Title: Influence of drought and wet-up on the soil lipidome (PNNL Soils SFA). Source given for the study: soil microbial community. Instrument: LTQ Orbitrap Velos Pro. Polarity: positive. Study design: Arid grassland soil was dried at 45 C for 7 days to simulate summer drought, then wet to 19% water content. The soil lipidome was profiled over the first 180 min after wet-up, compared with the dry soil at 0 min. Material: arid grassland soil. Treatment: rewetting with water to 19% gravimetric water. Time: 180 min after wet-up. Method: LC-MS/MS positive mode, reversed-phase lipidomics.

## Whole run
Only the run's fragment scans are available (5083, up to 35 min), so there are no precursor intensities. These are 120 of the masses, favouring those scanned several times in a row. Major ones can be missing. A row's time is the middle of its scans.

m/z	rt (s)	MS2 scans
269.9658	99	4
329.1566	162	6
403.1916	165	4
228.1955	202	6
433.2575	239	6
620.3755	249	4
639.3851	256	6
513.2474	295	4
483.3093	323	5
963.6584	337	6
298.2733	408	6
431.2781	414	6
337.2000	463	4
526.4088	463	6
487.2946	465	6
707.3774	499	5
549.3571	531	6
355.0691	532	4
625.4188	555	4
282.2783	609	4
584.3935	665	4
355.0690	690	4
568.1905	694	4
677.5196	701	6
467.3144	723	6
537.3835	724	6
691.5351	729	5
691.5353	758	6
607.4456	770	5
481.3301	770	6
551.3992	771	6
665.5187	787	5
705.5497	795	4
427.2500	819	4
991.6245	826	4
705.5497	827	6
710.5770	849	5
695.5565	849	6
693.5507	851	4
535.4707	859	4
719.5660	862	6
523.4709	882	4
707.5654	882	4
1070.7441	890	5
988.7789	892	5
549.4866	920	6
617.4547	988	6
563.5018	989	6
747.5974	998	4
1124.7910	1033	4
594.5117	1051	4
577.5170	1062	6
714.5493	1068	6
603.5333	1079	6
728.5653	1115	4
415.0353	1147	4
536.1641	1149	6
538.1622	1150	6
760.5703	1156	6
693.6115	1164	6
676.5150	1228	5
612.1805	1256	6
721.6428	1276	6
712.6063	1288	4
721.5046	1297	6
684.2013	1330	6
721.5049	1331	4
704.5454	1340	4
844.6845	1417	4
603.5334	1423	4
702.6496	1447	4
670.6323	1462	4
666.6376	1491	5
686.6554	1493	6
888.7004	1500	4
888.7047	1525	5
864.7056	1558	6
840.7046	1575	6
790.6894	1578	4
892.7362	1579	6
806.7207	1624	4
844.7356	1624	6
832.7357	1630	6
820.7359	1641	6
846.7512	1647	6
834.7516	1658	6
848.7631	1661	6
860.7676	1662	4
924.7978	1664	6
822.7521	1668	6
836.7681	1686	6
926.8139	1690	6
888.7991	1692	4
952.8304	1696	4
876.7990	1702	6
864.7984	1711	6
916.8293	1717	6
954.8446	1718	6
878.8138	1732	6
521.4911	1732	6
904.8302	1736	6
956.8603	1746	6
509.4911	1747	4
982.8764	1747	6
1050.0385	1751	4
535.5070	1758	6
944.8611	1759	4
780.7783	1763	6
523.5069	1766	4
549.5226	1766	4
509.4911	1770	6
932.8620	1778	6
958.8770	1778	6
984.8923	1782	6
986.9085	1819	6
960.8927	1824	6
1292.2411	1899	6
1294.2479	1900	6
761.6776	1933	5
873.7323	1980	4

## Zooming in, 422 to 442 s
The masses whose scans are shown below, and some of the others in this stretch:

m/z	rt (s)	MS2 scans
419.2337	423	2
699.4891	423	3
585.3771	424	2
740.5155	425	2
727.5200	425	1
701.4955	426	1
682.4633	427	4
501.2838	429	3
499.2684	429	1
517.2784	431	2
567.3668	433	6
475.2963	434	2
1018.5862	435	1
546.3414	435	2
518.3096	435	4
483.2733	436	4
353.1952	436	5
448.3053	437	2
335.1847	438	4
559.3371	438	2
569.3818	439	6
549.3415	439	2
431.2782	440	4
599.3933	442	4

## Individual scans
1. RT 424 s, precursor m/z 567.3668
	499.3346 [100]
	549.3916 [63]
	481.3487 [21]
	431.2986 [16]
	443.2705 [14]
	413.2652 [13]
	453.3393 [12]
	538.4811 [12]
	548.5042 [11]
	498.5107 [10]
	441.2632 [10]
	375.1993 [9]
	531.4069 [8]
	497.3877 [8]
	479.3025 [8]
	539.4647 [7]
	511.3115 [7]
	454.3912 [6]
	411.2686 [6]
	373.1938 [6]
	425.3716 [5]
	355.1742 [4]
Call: The ion is C35H51O6+. This scan alone may not settle the call. Much of the strong signal is not assigned to this ion.

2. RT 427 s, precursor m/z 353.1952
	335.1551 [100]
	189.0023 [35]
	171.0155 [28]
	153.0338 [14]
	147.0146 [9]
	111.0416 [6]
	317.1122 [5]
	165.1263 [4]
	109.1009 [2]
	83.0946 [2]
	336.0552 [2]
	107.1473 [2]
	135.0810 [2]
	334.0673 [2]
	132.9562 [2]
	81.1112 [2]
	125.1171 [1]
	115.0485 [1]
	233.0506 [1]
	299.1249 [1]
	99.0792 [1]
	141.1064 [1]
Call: The ion is C19H29O6+. This scan alone may not settle the call. Much of the strong signal is not assigned to this ion.

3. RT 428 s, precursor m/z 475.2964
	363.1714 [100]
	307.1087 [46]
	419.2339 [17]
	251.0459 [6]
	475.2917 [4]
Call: Neutral losses: C4H8 to 419.2339. [M+H]+ of C28H43O4P; best candidate, uncertain: bis(2,4-ditert-butylphenyl) hydrogen phosphate, CC(C)(C)c1ccc(OP(=O)(O)Oc2ccc(C(C)(C)C)cc2C(C)(C)C)c(C(C)(C)C)c1. Likely class: Organic phosphoric acids and derivatives.
Possible structures for C28H43O4P [M+H]+ (probability):
  bis(2,4-ditert-butylphenyl) hydrogen phosphate, CC(C)(C)c1ccc(OP(=O)(O)Oc2ccc(C(C)(C)C)cc2C(C)(C)C)c(C(C)(C)C)c1: 59%
  not listed: 41%

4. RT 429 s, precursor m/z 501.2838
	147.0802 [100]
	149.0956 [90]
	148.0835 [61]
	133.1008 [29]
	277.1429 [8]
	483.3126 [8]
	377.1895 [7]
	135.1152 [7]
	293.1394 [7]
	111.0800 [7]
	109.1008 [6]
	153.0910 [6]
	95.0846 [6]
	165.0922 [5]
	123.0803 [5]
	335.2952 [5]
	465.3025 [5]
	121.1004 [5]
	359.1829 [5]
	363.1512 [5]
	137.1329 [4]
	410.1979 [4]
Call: Likely formula C29H40O7 ([M+H]+, ion C29H41O7+).

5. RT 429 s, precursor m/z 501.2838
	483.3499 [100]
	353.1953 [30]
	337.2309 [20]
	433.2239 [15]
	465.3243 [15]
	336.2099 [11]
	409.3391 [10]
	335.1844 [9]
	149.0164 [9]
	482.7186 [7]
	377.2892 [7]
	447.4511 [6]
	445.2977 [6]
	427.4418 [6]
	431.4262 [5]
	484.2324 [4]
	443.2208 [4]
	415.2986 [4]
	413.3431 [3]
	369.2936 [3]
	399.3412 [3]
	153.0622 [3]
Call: Ion formula probably C29H41O7+. This scan alone may not settle the call. Much of the strong signal is not assigned to this ion.

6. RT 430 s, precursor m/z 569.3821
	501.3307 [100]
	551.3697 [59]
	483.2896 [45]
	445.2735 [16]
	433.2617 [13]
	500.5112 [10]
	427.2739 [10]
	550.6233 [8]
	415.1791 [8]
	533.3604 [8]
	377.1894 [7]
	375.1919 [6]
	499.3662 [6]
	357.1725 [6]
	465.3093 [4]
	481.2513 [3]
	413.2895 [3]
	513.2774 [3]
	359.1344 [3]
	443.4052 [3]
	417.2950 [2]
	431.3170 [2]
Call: The ion is C35H53O6+. This scan alone may not settle the call. Much of the strong signal is not assigned to this ion.

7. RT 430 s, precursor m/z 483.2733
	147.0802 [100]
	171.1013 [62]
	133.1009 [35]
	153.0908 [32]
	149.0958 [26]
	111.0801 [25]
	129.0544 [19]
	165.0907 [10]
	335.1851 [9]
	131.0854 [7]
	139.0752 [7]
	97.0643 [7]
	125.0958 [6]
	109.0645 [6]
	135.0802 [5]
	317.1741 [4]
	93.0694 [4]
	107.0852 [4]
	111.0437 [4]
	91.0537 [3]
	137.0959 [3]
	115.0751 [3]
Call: Ion formula probably C29H39O6+.
Possible structures for C29H38O6 [M+H]+ (probability):
  C=CCC1OC(c2ccc(CCC)cc2)OC2C(C(O)CO)OC(c3ccc(CCC)cc3)OC12: 11%
  not listed: 89%

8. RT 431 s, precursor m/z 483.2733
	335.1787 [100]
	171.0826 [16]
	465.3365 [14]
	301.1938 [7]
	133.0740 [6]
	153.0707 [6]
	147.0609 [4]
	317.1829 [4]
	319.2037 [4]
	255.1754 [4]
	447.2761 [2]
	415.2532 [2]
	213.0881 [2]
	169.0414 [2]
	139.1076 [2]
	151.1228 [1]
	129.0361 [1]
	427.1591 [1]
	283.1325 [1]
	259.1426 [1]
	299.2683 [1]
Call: Ion formula probably C29H39O6+. This ion alone may not settle the call.

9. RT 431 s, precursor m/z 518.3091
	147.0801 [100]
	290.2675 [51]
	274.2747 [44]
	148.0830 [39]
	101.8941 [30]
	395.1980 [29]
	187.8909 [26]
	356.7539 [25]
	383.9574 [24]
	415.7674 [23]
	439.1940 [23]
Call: Ion formula probably C29H44NO7+. This ion alone may not settle the call.

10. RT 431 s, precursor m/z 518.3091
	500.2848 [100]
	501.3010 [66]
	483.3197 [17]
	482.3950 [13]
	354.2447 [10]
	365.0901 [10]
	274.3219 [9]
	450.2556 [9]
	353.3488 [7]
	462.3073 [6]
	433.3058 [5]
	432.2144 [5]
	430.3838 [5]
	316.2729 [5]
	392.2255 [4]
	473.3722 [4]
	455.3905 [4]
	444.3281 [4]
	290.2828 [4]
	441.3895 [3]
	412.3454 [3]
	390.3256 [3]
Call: Ion formula probably C29H44NO7+. This ion alone may not settle the call. Much of the strong signal is not assigned to this ion.

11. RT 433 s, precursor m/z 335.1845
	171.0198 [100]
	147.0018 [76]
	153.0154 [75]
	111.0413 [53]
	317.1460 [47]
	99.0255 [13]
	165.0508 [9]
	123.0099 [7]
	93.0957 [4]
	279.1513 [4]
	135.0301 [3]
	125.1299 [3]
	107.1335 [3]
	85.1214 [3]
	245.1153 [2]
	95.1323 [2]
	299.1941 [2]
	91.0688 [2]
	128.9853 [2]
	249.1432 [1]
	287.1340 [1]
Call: The ion is C19H27O5+. This ion alone may not settle the call. Much of the strong signal is not assigned to this ion.

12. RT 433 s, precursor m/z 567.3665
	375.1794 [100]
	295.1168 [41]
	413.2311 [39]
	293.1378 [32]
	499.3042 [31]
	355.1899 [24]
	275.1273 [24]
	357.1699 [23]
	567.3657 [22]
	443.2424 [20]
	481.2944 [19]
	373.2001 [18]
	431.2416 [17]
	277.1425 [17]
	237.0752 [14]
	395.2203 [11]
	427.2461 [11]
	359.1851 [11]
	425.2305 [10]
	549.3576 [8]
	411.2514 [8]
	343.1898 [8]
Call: Neutral losses: C5H8 to 499.3042. Likely formula C35H50O6 ([M+H]+, ion C35H51O6+).

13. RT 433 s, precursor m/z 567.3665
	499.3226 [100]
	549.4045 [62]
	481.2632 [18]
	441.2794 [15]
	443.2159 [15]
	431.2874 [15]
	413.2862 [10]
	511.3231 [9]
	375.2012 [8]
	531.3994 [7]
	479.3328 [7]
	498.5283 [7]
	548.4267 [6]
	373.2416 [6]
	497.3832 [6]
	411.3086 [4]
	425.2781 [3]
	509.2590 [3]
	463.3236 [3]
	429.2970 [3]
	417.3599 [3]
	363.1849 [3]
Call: The ion is C35H51O6+. This scan alone may not settle the call.

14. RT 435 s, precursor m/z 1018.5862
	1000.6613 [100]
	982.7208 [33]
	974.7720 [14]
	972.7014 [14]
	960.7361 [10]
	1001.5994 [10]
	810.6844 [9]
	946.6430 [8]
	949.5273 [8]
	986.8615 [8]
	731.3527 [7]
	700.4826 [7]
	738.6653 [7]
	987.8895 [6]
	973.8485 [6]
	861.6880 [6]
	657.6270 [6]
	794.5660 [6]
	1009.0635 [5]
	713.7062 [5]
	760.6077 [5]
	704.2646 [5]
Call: Ion formula probably C58H84NO14+. This ion alone may not settle the call.

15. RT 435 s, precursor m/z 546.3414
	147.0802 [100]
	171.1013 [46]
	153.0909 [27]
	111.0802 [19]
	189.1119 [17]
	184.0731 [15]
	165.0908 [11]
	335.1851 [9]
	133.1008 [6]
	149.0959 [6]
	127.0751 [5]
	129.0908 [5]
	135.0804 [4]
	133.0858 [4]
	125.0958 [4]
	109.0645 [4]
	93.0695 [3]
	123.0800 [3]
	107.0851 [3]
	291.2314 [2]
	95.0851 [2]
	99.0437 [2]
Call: Ion formula probably C31H48NO7+.

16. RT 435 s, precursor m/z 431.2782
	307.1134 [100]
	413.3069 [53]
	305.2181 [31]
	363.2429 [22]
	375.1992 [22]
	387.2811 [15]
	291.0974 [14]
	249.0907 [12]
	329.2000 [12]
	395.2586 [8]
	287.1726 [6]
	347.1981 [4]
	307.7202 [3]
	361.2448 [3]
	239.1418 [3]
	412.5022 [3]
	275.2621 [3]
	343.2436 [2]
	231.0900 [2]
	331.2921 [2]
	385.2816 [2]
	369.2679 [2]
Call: The ion is C26H39O5+. This scan alone may not settle the call. Much of the strong signal is not assigned to this ion.

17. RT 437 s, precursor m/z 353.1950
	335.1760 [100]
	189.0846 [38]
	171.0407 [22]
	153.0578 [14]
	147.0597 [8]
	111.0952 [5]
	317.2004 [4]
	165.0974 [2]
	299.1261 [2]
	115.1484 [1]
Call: The ion is C19H29O6+. This scan alone may not settle the call. Much of the strong signal is not assigned to this ion.

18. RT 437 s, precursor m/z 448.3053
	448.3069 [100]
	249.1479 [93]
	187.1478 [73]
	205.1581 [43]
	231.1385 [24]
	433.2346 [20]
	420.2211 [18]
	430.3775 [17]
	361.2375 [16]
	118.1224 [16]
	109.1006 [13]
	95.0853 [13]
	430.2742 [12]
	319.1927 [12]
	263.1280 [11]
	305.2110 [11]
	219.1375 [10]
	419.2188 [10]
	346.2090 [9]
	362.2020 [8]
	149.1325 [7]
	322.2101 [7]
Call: Ion formula probably C26H42NO5+.

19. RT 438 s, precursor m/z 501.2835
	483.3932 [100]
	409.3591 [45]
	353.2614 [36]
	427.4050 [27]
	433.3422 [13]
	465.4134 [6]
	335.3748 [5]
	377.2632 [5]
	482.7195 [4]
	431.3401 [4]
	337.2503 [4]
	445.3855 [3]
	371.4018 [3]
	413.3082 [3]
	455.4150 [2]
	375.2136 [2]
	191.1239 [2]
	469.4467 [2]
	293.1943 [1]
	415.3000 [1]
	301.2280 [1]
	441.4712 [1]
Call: Ion formula probably C29H41O7+. This scan alone may not settle the call. Much of the strong signal is not assigned to this ion.

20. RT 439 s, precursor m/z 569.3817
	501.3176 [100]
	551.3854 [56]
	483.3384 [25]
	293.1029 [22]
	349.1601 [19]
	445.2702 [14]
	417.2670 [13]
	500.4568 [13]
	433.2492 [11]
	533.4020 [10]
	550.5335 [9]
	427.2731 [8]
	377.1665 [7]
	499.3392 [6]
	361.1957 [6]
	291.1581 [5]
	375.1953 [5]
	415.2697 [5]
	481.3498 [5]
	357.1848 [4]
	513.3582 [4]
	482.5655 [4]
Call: Neutral losses: C5H8 to 501.3176. Ion formula probably C35H53O6+. Much of the strong signal is not assigned to this ion.

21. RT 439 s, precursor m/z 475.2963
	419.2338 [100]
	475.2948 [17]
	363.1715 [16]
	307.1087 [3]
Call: Neutral losses: C4H8 to 419.2338. [M+H]+ of C28H43O4P; best candidate, uncertain: bis(2,4-ditert-butylphenyl) hydrogen phosphate, CC(C)(C)c1ccc(OP(=O)(O)Oc2ccc(C(C)(C)C)cc2C(C)(C)C)c(C(C)(C)C)c1. Likely class: Organic phosphoric acids and derivatives.
Possible structures for C28H43O4P [M+H]+ (probability):
  bis(2,4-ditert-butylphenyl) hydrogen phosphate, CC(C)(C)c1ccc(OP(=O)(O)Oc2ccc(C(C)(C)C)cc2C(C)(C)C)c(C(C)(C)C)c1: 69%
  not listed: 31%

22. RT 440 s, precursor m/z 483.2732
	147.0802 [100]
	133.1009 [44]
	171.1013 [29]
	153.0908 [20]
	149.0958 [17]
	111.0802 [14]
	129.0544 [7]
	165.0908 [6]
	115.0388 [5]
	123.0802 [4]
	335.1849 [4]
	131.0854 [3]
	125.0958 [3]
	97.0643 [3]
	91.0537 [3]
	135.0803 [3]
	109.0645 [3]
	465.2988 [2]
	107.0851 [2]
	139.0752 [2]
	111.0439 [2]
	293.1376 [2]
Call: Ion formula probably C29H39O6+.
Possible structures for C29H38O6 [M+H]+ (probability):
  C=CCC1OC(c2ccc(CCC)cc2)OC2C(C(O)CO)OC(c3ccc(CCC)cc3)OC12: 11%
  not listed: 89%

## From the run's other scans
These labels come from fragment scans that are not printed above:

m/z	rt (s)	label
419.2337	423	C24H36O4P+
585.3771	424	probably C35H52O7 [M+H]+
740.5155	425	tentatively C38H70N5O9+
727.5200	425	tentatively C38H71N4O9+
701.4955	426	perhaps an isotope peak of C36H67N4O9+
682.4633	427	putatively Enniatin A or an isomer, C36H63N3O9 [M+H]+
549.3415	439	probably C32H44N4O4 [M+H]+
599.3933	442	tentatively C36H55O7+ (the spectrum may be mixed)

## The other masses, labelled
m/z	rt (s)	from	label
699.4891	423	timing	probably [M+NH4]+ of the molecule that gives 682.4633 (putatively Enniatin A or an isomer)
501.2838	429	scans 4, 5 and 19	probably C29H40O7 [M+H]+
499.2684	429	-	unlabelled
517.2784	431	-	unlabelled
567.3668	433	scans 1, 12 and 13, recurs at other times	probably C35H50O6 [M+H]+ (perhaps background, or a peak's tail)
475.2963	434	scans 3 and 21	tentatively bis(2,4-ditert-butylphenyl) hydrogen phosphate, C28H43O4P [M+H]+, usually a lab contaminant
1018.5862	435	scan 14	tentatively C58H84NO14+
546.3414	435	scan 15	tentatively C31H48NO7+
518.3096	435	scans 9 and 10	tentatively C29H44NO7+
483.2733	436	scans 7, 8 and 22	tentatively C29H39O6+
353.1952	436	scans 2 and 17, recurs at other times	probably C19H29O6+ (the spectrum may be mixed) (perhaps background, or a peak's tail)
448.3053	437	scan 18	tentatively C26H42NO5+
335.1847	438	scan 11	probably C19H27O5+ (the spectrum may be mixed)
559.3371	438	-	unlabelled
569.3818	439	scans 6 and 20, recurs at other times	probably C35H53O6+ (the spectrum may be mixed) (perhaps background, or a peak's tail)
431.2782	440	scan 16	probably C26H39O5+ (the spectrum may be mixed)

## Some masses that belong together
- At 427 s, 2 masses probably come from one molecule, putatively Enniatin A or an isomer (C36H63N3O9): 682.4633 [M+H]+ and 699.4891 [M+NH4]+.